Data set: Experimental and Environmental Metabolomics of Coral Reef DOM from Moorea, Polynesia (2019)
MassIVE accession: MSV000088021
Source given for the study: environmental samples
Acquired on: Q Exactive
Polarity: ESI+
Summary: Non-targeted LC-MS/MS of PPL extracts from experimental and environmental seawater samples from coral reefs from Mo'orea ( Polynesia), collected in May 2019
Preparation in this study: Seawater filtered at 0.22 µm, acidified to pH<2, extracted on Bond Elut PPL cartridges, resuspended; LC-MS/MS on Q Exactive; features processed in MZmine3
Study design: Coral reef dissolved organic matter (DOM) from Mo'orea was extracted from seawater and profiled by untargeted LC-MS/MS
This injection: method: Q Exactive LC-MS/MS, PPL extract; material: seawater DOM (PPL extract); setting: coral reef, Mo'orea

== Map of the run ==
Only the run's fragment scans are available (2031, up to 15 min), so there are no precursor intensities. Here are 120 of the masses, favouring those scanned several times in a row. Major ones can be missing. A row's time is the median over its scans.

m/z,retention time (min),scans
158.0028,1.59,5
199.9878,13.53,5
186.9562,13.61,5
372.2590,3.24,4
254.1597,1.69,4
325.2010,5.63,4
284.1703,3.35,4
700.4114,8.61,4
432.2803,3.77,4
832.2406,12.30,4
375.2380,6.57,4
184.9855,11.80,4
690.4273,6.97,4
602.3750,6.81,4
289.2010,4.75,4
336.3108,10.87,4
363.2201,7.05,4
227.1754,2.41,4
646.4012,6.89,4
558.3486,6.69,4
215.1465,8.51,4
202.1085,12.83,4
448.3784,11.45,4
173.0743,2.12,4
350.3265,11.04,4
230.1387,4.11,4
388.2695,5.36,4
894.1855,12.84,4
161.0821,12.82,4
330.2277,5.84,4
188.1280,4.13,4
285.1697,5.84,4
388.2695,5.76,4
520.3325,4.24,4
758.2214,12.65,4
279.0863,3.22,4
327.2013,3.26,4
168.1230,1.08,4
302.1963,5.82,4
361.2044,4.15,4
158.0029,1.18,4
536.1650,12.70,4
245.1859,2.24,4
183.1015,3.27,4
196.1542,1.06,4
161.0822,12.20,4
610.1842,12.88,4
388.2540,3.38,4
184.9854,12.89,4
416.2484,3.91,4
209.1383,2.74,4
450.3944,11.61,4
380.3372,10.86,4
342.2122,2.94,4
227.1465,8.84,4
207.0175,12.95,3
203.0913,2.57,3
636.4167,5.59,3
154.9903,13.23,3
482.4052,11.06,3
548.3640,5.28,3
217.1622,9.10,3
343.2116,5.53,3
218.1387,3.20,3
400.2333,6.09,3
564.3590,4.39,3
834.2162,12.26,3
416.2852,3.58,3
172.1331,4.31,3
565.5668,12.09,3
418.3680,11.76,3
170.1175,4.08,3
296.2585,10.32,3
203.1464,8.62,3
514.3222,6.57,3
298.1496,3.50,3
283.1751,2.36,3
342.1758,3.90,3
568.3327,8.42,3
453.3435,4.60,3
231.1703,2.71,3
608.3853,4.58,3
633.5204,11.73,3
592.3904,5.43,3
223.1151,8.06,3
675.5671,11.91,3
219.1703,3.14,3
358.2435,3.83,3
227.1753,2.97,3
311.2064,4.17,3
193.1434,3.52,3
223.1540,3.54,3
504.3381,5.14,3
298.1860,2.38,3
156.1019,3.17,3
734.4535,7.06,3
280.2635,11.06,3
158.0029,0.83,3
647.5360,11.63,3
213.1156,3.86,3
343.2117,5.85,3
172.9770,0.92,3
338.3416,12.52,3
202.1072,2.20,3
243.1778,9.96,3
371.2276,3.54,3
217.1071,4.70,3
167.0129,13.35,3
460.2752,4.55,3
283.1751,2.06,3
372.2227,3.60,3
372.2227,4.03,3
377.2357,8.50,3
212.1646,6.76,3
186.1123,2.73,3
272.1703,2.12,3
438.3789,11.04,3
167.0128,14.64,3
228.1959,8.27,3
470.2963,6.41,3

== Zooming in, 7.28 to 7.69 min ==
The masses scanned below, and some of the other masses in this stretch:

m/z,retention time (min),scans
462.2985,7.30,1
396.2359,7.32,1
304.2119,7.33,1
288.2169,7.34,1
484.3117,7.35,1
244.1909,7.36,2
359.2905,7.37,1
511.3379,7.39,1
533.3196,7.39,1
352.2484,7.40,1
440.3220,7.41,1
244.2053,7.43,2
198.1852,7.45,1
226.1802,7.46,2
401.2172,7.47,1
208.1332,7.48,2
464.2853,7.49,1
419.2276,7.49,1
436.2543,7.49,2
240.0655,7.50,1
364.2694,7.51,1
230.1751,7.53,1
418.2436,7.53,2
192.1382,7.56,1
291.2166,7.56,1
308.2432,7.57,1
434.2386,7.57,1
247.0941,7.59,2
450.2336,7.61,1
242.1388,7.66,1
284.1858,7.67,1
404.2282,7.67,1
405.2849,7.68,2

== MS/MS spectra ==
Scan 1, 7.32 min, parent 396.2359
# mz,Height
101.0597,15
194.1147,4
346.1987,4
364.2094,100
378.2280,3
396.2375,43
Best ion formula, uncertain: C19H35NNaO6+. Estimated probability 0.76.
Fragment ions: m/z 396.2375 C19H35NNaO6+ (precursor); m/z 364.2094 C18H31NNaO5+ (CH4O lost); m/z 101.0597 C5H9O2+

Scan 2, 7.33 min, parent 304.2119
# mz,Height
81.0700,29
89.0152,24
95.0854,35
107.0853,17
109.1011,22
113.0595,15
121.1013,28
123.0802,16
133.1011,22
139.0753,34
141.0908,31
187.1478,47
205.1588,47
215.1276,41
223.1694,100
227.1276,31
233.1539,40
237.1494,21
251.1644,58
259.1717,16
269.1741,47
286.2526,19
Composition C15H30NO5+; not identified further. Estimated probability 1.00.
Fragment ions: m/z 269.1741 C15H25O4+ (H2O + NH3 lost); m/z 251.1644 C15H23O3+ (2 H2O + NH3 lost); m/z 237.1494 C14H21O3+; m/z 233.1539 C15H21O2+; m/z 227.1276 C12H19O4+; m/z 223.1694 C14H23O2+; m/z 215.1276 C11H19O4+ (C4H11NO lost); m/z 205.1588 C14H21O+; m/z 187.1478 C14H19+; m/z 141.0908 C8H13O2+; m/z 139.0753 C8H11O2+; m/z 133.1011 C10H13+; m/z 123.0802 C8H11O+; m/z 121.1013 C9H13+; m/z 113.0595 C6H9O2+; m/z 109.1011 C8H13+; m/z 107.0853 C8H11+; m/z 95.0854 C7H11+; m/z 81.0700 C6H9+

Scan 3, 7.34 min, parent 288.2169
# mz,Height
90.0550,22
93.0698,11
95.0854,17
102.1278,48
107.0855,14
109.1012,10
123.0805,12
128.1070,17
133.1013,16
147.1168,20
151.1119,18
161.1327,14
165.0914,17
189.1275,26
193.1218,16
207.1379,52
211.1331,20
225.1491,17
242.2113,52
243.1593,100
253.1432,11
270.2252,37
Composition C15H30NO4+; not identified further. Estimated probability 0.99.
Fragment ions: m/z 243.1593 C13H23O4+ (C2H7N lost); m/z 242.2113 C14H28NO2+ (CH2O2 lost); m/z 225.1491 C13H21O3+; m/z 211.1331 C12H19O3+; m/z 207.1379 C13H19O2+; m/z 193.1218 C12H17O2+; m/z 189.1275 C13H17O+; m/z 161.1327 C12H17+; m/z 151.1119 C10H15O+; m/z 147.1168 C11H15+; m/z 133.1013 C10H13+; m/z 123.0805 C8H11O+; m/z 109.1012 C8H13+; m/z 107.0855 C8H11+; m/z 95.0854 C7H11+; m/z 93.0698 C7H9+

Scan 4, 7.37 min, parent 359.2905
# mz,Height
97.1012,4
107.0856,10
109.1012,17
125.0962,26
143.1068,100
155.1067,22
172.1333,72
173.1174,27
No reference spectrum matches. Candidate ion formulas, none certain: C19H39N2O4+ 0.76. Top candidate: [M+H]+ of C19H38N2O4. If C19H39N2O4+: fragment formulas: 173.1174 C9H17O3+, 172.1333 C9H18NO2+, 155.1067 C9H15O2+, 143.1068 C8H15O2+, 125.0962 C8H13O+, 109.1012 C8H13+, 107.0856 C8H11+.

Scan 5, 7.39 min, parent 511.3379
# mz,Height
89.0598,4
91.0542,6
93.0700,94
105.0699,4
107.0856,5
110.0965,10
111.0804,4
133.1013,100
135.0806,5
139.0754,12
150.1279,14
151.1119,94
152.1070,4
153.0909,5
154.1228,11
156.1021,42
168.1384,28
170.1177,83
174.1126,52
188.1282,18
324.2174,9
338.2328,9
Ion C27H47N2O7+, likely [M+H]+ of C27H46N2O7; structure open. Estimated probability 0.80.
Fragment ions: m/z 338.2328 C19H32NO4+; m/z 324.2174 C18H30NO4+; m/z 188.1282 C9H18NO3+; m/z 174.1126 C8H16NO3+; m/z 170.1177 C9H16NO2+; m/z 168.1384 C10H18NO+; m/z 156.1021 C8H14NO2+; m/z 154.1228 C9H16NO+; m/z 153.0909 C9H13O2+; m/z 151.1119 C10H15O+; m/z 150.1279 C10H16N+; m/z 139.0754 C8H11O2+; m/z 135.0806 C9H11O+; m/z 133.1013 C10H13+; m/z 110.0965 C7H12N+; m/z 107.0856 C8H11+; m/z 105.0699 C8H9+; m/z 93.0700 C7H9+; m/z 91.0542 C7H7+

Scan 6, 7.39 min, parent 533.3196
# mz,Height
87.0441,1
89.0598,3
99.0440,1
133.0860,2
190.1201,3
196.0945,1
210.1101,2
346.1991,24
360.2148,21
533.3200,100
Elutes with scan 5, and the two masses fit one molecule, C27H46N2O7, as [M+H]+ there and [M+Na]+ here. That would make the ion C27H46N2NaO7+.
Fragment ions: m/z 533.3200 C27H46N2NaO7+ (precursor); m/z 360.2148 C19H31NNaO4+; m/z 346.1991 C18H29NNaO4+; m/z 210.1101 C9H17NNaO3+; m/z 196.0945 C8H15NNaO3+; m/z 190.1201 C10H17NNaO+; m/z 87.0441 C4H7O2+

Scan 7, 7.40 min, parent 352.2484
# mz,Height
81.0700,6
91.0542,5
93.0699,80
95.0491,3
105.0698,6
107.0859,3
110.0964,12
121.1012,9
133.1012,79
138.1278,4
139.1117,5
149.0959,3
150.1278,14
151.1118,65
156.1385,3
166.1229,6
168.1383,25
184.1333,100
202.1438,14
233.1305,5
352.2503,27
Composition C20H34NO4+; not identified further. Estimated probability 1.00.
Fragment ions: m/z 352.2503 C20H34NO4+ (precursor); m/z 202.1438 C10H20NO3+; m/z 184.1333 C10H18NO2+; m/z 168.1383 C10H18NO+; m/z 166.1229 C10H16NO+; m/z 151.1118 C10H15O+; m/z 150.1278 C10H16N+; m/z 139.1117 C9H15O+; m/z 133.1012 C10H13+; m/z 121.1012 C9H13+; m/z 110.0964 C7H12N+; m/z 105.0698 C8H9+; m/z 93.0699 C7H9+; m/z 91.0542 C7H7+; m/z 81.0700 C6H9+

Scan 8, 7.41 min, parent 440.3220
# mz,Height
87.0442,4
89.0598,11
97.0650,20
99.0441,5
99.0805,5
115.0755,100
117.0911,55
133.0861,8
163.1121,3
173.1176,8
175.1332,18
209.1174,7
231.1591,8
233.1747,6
Ion C21H46NO8+, likely [M+NH4]+ of C21H42O8; structure open. Estimated probability 0.95. Likely class: Organooxygen compounds.
Fragment ions: m/z 233.1747 C12H25O4+; m/z 231.1591 C12H23O4+; m/z 209.1174 C12H17O3+; m/z 175.1332 C9H19O3+; m/z 173.1176 C9H17O3+; m/z 133.0861 C6H13O3+; m/z 117.0911 C6H13O2+; m/z 115.0755 C6H11O2+; m/z 99.0805 C6H11O+; m/z 99.0441 C5H7O2+; m/z 97.0650 C6H9O+; m/z 89.0598 C4H9O2+; m/z 87.0442 C4H7O2+
Possible structures for C21H42O8 [M+NH4]+ (probability): CC(O)COC(C)COC(C)COC(C)COC(C)COC(C)COCC1CO1 (in silico), p=13%; other, p=87%

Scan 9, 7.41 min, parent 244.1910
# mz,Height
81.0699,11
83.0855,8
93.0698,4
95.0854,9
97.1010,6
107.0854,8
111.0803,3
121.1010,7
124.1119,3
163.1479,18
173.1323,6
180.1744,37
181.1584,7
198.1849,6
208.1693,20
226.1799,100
Ion C13H26NO3+, likely [M+H]+ of C13H25NO3; structure open. Estimated probability 0.99. Likely class: Fatty Acyls.
Fragment ions: m/z 226.1799 C13H24NO2+ (H2O lost); m/z 208.1693 C13H22NO+ (2 H2O lost); m/z 198.1849 C12H24NO+ (CH2O2 lost); m/z 181.1584 C12H21O+ (CH5NO2 lost); m/z 180.1744 C12H22N+ (CH2O2 + H2O lost); m/z 173.1323 C13H17+; m/z 163.1479 C12H19+; m/z 121.1010 C9H13+; m/z 107.0854 C8H11+; m/z 97.1010 C7H13+; m/z 95.0854 C7H11+; m/z 93.0698 C7H9+; m/z 83.0855 C6H11+; m/z 81.0699 C6H9+
Possible structures for C13H25NO3 [M+H]+ (probability): 13-amino-13-oxotridecanoic acid, NC(=O)CCCCCCCCCCCC(=O)O (in silico), p=21%; other, p=79%

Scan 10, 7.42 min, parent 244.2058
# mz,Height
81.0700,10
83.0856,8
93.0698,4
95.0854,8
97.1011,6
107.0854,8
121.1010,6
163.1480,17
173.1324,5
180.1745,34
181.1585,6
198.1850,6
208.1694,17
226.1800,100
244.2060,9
Best ion formula, uncertain: C17H26N+. A better scan would help confirm this. Some main peaks are unassigned, so the spectrum may be mixed.

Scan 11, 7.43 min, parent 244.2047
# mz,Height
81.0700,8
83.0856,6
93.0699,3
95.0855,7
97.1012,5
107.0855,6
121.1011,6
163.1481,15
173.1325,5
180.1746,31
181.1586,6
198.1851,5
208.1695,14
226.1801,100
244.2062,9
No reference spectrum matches. No formula scored well. By mass alone: 163.1481 C12H19+, 121.1011 C9H13+, 107.0855 C8H11+, 95.0855 C7H11+, 83.0856 C6H11+, 81.0700 C6H9+.

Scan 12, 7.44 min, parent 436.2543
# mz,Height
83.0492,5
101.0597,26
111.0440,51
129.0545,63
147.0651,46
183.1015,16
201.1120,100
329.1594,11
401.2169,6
Tentatively (AA-BD)2 linear, O=C(O)CCCCC(=O)OCCCCOC(=O)CCCCC(=O)OCCCCO (C20H34O9, [M+NH4]+). Estimated probability 0.63. Likely class: Hydroxy acids and derivatives.
Fragment ions: m/z 401.2169 C20H33O8+ (H2O + NH3 lost); m/z 201.1120 C10H17O4+; m/z 183.1015 C10H15O3+; m/z 147.0651 C6H11O4+; m/z 129.0545 C6H9O3+; m/z 111.0440 C6H7O2+; m/z 101.0597 C5H9O2+; m/z 83.0492 C5H7O+
Possible structures for C20H34O9 [M+NH4]+ (probability): (AA-BD)2 linear, O=C(O)CCCCC(=O)OCCCCOC(=O)CCCCC(=O)OCCCCO, p=63%; other, p=37%

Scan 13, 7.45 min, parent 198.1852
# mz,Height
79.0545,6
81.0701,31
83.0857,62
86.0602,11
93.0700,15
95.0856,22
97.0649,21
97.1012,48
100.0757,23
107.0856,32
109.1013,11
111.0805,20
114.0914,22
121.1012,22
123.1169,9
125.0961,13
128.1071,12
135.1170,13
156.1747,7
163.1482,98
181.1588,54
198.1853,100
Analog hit: 3-hydroxylauric acid | CCCCCCCCCC(O)CC(=O)O | [M+H-H2O]+ | delta -0.9840 | +HN -O. 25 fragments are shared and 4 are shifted. Ion formula C12H24NO+. Reads as O replaced by NH (such as acid to amide).
Fragment ions: m/z 198.1853 C12H24NO+ (precursor); m/z 181.1588 C12H21O+ (NH3 lost); m/z 163.1482 C12H19+ (H2O + NH3 lost); m/z 135.1170 C10H15+; m/z 128.1071 C7H14NO+ (C5H10 lost); m/z 125.0961 C8H13O+ (C4H11N lost); m/z 123.1169 C9H15+ (C3H9NO lost); m/z 121.1012 C9H13+; m/z 114.0914 C6H12NO+ (C6H12 lost); m/z 111.0805 C7H11O+ (C5H13N lost); m/z 109.1013 C8H13+ (C4H11NO lost); m/z 107.0856 C8H11+; m/z 100.0757 C5H10NO+ (C7H14 lost); m/z 97.1012 C7H13+; m/z 97.0649 C6H9O+; m/z 95.0856 C7H11+; m/z 93.0700 C7H9+; m/z 86.0602 C4H8NO+; m/z 83.0857 C6H11+; m/z 81.0701 C6H9+; m/z 79.0545 C6H7+

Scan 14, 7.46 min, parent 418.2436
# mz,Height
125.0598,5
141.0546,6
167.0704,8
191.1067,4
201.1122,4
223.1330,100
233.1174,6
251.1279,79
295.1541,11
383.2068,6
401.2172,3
Ion C20H36NO8+, likely [M+NH4]+ of C20H32O8; structure open. Estimated probability 0.87.
Fragment ions: m/z 383.2068 C20H31O7+ (H2O + NH3 lost); m/z 223.1330 C13H19O3+; m/z 201.1122 C10H17O4+; m/z 191.1067 C12H15O2+; m/z 167.0704 C9H11O3+; m/z 141.0546 C7H9O3+; m/z 125.0598 C7H9O2+

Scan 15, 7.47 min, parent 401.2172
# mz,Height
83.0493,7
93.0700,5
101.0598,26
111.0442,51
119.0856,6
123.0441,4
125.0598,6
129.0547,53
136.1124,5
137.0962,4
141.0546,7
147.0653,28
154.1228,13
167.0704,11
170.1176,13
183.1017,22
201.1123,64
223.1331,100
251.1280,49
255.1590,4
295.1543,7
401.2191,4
Elutes with scan 12, and together they fit one molecule, C20H34O9, as [M+NH4]+ there and [M+H-H2O]+ here. So this ion is probably C20H33O8+.
Fragment ions: m/z 401.2191 C20H33O8+ (precursor); m/z 295.1543 C16H23O5+; m/z 255.1590 C14H23O4+; m/z 251.1280 C14H19O4+; m/z 223.1331 C13H19O3+; m/z 201.1123 C10H17O4+; m/z 183.1017 C10H15O3+; m/z 167.0704 C9H11O3+; m/z 147.0653 C6H11O4+; m/z 141.0546 C7H9O3+; m/z 129.0547 C6H9O3+; m/z 125.0598 C7H9O2+; m/z 123.0441 C7H7O2+; m/z 119.0856 C9H11+; m/z 111.0442 C6H7O2+; m/z 101.0598 C5H9O2+; m/z 93.0700 C7H9+; m/z 83.0493 C5H7O+

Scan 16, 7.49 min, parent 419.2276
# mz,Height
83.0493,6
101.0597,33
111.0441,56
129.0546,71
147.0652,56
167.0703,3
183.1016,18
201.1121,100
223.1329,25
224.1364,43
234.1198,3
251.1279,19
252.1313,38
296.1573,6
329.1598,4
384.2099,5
Elutes with scan 12, and the two masses fit one molecule, C20H34O9, as [M+NH4]+ there and [M+H]+ here. Tentatively (AA-BD)2 linear, O=C(O)CCCCC(=O)OCCCCOC(=O)CCCCC(=O)OCCCCO (C20H34O9, [M+H]+). Estimated probability 0.59.
Fragment ions: m/z 329.1598 C16H25O7+ (C4H10O2 lost); m/z 223.1329 C13H19O3+; m/z 201.1121 C10H17O4+; m/z 183.1016 C10H15O3+; m/z 147.0652 C6H11O4+; m/z 129.0546 C6H9O3+; m/z 111.0441 C6H7O2+; m/z 101.0597 C5H9O2+; m/z 83.0493 C5H7O+
Possible structures for C20H34O9 [M+H]+ (probability): (AA-BD)2 linear, O=C(O)CCCCC(=O)OCCCCOC(=O)CCCCC(=O)OCCCCO, p=59%; other, p=41%

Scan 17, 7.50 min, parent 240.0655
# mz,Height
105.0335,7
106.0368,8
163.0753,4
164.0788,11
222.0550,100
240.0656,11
Ion C14H10NO3+, likely [M+H]+ of C14H9NO3; structure open. Estimated probability 0.92.
Fragment ions: m/z 240.0656 C14H10NO3+ (precursor); m/z 222.0550 C14H8NO2+ (H2O lost); m/z 105.0335 C7H5O+
Possible structures for C14H9NO3 [M+H]+ (probability): 5-phenyl-1H-3,1-benzoxazine-2,4-dione, O=c1[nH]c2cccc(-c3ccccc3)c2c(=O)o1, p=8%; 4-Carboxy-9-acridanone, O=C(O)c1cccc2c(=O)c3ccccc3[nH]c12, p=3%; other, p=89%

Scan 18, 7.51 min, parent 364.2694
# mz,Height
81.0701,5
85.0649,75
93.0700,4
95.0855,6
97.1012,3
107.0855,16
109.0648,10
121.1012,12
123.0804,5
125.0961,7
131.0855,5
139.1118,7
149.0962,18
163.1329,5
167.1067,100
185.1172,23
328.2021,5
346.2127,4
Ion C18H38NO6+, likely [M+NH4]+ of C18H34O6; structure open. Estimated probability 0.99.
Fragment ions: m/z 185.1172 C10H17O3+; m/z 167.1067 C10H15O2+; m/z 163.1329 C8H19O3+; m/z 149.0962 C10H13O+; m/z 139.1118 C9H15O+; m/z 131.0855 C10H11+; m/z 125.0961 C8H13O+; m/z 123.0804 C8H11O+; m/z 121.1012 C9H13+; m/z 109.0648 C7H9O+; m/z 107.0855 C8H11+; m/z 95.0855 C7H11+; m/z 85.0649 C5H9O+; m/z 81.0701 C6H9+

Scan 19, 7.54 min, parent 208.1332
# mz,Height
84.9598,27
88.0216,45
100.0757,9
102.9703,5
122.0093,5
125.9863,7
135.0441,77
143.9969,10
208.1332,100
Composition C12H18NO2+; not identified further. Estimated probability 1.00. Likely class: Benzene and substituted derivatives.
Fragment ions: m/z 208.1332 C12H18NO2+ (precursor); m/z 135.0441 C8H7O2+ (C4H11N lost); m/z 100.0757 C5H10NO+

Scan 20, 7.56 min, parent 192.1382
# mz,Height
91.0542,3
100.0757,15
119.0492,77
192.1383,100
C12H17NO, seen as [M+H]+; assigned to DEET, CCN(CC)C(=O)c1cccc(C)c1. Estimated probability 0.94. Likely class: Benzene and substituted derivatives.
Fragment ions: m/z 192.1383 C12H18NO+ (precursor); m/z 119.0492 C8H7O+ (piece *C(=O)c1cccc(C)c1); m/z 100.0757 C5H10NO+ (piece *C(=O)N(CC)CC)
Possible structures for C12H17NO [M+H]+ (probability): DEET, CCN(CC)C(=O)c1cccc(C)c1, p=94%; other, p=6%

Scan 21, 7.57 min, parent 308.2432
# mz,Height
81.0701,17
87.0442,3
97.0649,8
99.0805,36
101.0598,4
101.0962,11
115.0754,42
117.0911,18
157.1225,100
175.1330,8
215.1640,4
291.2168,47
Ion C15H34NO5+, likely [M+NH4]+ of C15H30O5; structure open. Estimated probability 0.92.
Fragment ions: m/z 291.2168 C15H31O5+ (NH3 lost); m/z 215.1640 C12H23O3+; m/z 175.1330 C9H19O3+; m/z 157.1225 C9H17O2+; m/z 117.0911 C6H13O2+; m/z 115.0754 C6H11O2+; m/z 101.0962 C6H13O+; m/z 99.0805 C6H11O+; m/z 97.0649 C6H9O+; m/z 81.0701 C6H9+

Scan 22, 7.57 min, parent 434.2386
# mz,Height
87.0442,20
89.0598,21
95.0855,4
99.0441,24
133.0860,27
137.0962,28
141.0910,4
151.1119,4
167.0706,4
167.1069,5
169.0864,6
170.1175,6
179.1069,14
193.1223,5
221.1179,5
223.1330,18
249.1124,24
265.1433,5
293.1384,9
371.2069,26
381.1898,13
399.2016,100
Best ion formula, uncertain: C20H36NO9+. Another ion of the same compound would help confirm this. Estimated probability 0.84.
Fragment ions: m/z 399.2016 C20H31O8+ (H2O + NH3 lost); m/z 381.1898 C20H29O7+ (2 H2O + NH3 lost); m/z 371.2069 C19H31O7+ (CH5NO2 lost); m/z 223.1330 C13H19O3+; m/z 221.1179 C13H17O3+; m/z 193.1223 C12H17O2+; m/z 179.1069 C11H15O2+; m/z 170.1175 C9H16NO2+; m/z 169.0864 C9H13O3+; m/z 167.1069 C10H15O2+; m/z 137.0962 C9H13O+; m/z 133.0860 C6H13O3+; m/z 99.0441 C5H7O2+; m/z 95.0855 C7H11+; m/z 89.0598 C4H9O2+; m/z 87.0442 C4H7O2+

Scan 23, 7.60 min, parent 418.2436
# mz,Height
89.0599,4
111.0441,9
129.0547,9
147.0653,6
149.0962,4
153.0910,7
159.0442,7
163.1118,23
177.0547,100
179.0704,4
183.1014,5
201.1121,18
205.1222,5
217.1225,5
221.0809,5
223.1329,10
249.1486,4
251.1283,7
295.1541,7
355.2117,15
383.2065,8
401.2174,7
Best ion formula, uncertain: C20H36NO8+. Estimated probability 0.90.
Fragment ions: m/z 401.2174 C20H33O8+ (NH3 lost); m/z 383.2065 C20H31O7+ (H2O + NH3 lost); m/z 355.2117 C19H31O6+ (CH5NO2 lost); m/z 223.1329 C13H19O3+; m/z 221.0809 C12H13O4+; m/z 217.1225 C14H17O2+; m/z 205.1222 C13H17O2+; m/z 201.1121 C10H17O4+; m/z 183.1014 C10H15O3+; m/z 179.0704 C10H11O3+; m/z 177.0547 C10H9O3+; m/z 163.1118 C11H15O+; m/z 159.0442 C10H7O2+; m/z 153.0910 C9H13O2+; m/z 149.0962 C10H13O+; m/z 147.0653 C6H11O4+; m/z 129.0547 C6H9O3+; m/z 111.0441 C6H7O2+; m/z 89.0599 C4H9O2+

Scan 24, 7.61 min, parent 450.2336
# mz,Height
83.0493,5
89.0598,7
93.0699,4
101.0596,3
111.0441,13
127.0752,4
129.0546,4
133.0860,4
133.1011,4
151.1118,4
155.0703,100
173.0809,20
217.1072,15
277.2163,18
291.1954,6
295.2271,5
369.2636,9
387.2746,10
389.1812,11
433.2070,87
Likely 1,4,7,14,17,20-hexaoxacyclohexacosane-8,13,21,26-tetrone, O=C1CCCCC(=O)OCCOCCOC(=O)CCCCC(=O)OCCOCCO1 (C20H32O10, [M+NH4]+). Estimated probability 0.70. Likely class: Carboxylic acids and derivatives.
Fragment ions: m/z 433.2070 C20H33O10+ (NH3 lost); m/z 389.1812 C18H29O9+ (C2H7NO lost); m/z 295.2271 C18H31O3+; m/z 291.1954 C18H27O3+; m/z 277.2163 C18H29O2+; m/z 217.1072 C10H17O5+; m/z 173.0809 C8H13O4+; m/z 155.0703 C8H11O3+; m/z 111.0441 C6H7O2+; m/z 93.0699 C7H9+; m/z 89.0598 C4H9O2+; m/z 83.0493 C5H7O+
Possible structures for C20H32O10 [M+NH4]+ (probability): 1,4,7,14,17,20-hexaoxacyclohexacosane-8,13,21,26-tetrone, O=C1CCCCC(=O)OCCOCCOC(=O)CCCCC(=O)OCCOCCO1, p=70%; other, p=30%

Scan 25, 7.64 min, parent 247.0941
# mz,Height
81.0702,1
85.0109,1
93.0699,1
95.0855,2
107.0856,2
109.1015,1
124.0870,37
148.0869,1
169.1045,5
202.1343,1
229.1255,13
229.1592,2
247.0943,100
Best ion formula, uncertain: C12H16NaO4+. A better scan would help confirm this.

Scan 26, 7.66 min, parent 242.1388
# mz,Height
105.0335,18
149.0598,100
Tentatively 2-(2-methoxyethoxy)ethyl benzoate, COCCOCCOC(=O)c1ccccc1 (C12H16O4, [M+NH4]+). Estimated probability 0.69. Likely class: Benzene and substituted derivatives.
Fragment ions: m/z 149.0598 C9H9O2+; m/z 105.0335 C7H5O+
Possible structures for C12H16O4 [M+NH4]+ (probability): 2-(2-methoxyethoxy)ethyl benzoate, COCCOCCOC(=O)c1ccccc1, p=69%; other, p=31%

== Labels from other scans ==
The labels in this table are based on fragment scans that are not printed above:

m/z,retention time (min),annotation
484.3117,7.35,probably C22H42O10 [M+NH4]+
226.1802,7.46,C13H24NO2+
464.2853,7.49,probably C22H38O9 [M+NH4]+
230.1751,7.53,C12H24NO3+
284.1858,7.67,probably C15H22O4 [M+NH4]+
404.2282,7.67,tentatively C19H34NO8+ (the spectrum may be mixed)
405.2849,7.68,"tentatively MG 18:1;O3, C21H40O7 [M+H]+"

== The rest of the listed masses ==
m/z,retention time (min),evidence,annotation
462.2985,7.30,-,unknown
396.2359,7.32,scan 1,tentatively C19H35NNaO6+
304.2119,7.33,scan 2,C15H30NO5+
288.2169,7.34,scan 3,C15H30NO4+
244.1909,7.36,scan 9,probably C13H25NO3 [M+H]+
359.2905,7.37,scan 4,unknown
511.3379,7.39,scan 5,probably C27H46N2O7 [M+H]+
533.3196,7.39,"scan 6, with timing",probably [M+Na]+ of the molecule that gives 511.3379 (C27H46N2O7)
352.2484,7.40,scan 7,C20H34NO4+
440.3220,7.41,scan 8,probably C21H42O8 [M+NH4]+
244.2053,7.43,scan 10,tentatively C17H26N+ (the spectrum may be mixed)
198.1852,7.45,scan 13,C12H24NO+
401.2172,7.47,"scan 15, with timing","probably [M+H-H2O]+ of the molecule that gives 419.2276 (tentatively (AA-BD)2 linear), usually a lab contaminant"
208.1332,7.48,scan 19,C12H18NO2+
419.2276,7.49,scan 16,"tentatively (AA-BD)2 linear, C20H34O9 [M+H]+, usually a lab contaminant"
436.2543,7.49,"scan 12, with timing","probably [M+NH4]+ of the molecule that gives 419.2276 (tentatively (AA-BD)2 linear), usually a lab contaminant"
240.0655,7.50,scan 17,probably C14H9NO3 [M+H]+
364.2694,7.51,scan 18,probably C18H34O6 [M+NH4]+
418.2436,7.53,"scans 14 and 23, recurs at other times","probably C20H32O8 [M+NH4]+ (perhaps background, or a peak's tail)"
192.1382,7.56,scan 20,"DEET, C12H17NO [M+H]+"
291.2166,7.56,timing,probably [M+H]+ of the molecule that gives 308.2432 (C15H30O5)
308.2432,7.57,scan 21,probably C15H30O5 [M+NH4]+
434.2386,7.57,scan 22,tentatively C20H36NO9+
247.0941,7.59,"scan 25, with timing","probably [M+Na]+ of the molecule that gives 242.1388 (tentatively 2-(2-methoxyethoxy)ethyl benzoate), usually a lab contaminant"
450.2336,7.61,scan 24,"likely 1,4,7,14,17,20-hexaoxacyclohexacosane-8,13,21,26-tetrone, C20H32O10 [M+NH4]+, usually a lab contaminant"
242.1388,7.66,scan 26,"tentatively 2-(2-methoxyethoxy)ethyl benzoate, C12H16O4 [M+NH4]+, usually a lab contaminant"

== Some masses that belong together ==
- At 7.39 min, 2 masses probably come from one molecule, C27H46N2O7: 511.3379 [M+H]+ and 533.3196 [M+Na]+.
- At 7.49 min, 3 masses probably come from one molecule, tentatively (AA-BD)2 linear (C20H34O9), usually a lab contaminant: 419.2276 [M+H]+, 436.2543 [M+NH4]+ and 401.2172 [M+H-H2O]+.
- At 7.57 min, 2 masses probably come from one molecule, C15H30O5: 308.2432 [M+NH4]+ and 291.2166 [M+H]+.
- At 7.66 min, 2 masses probably come from one molecule, tentatively 2-(2-methoxyethoxy)ethyl benzoate (C12H16O4), usually a lab contaminant: 242.1388 [M+NH4]+ and 247.0941 [M+Na]+.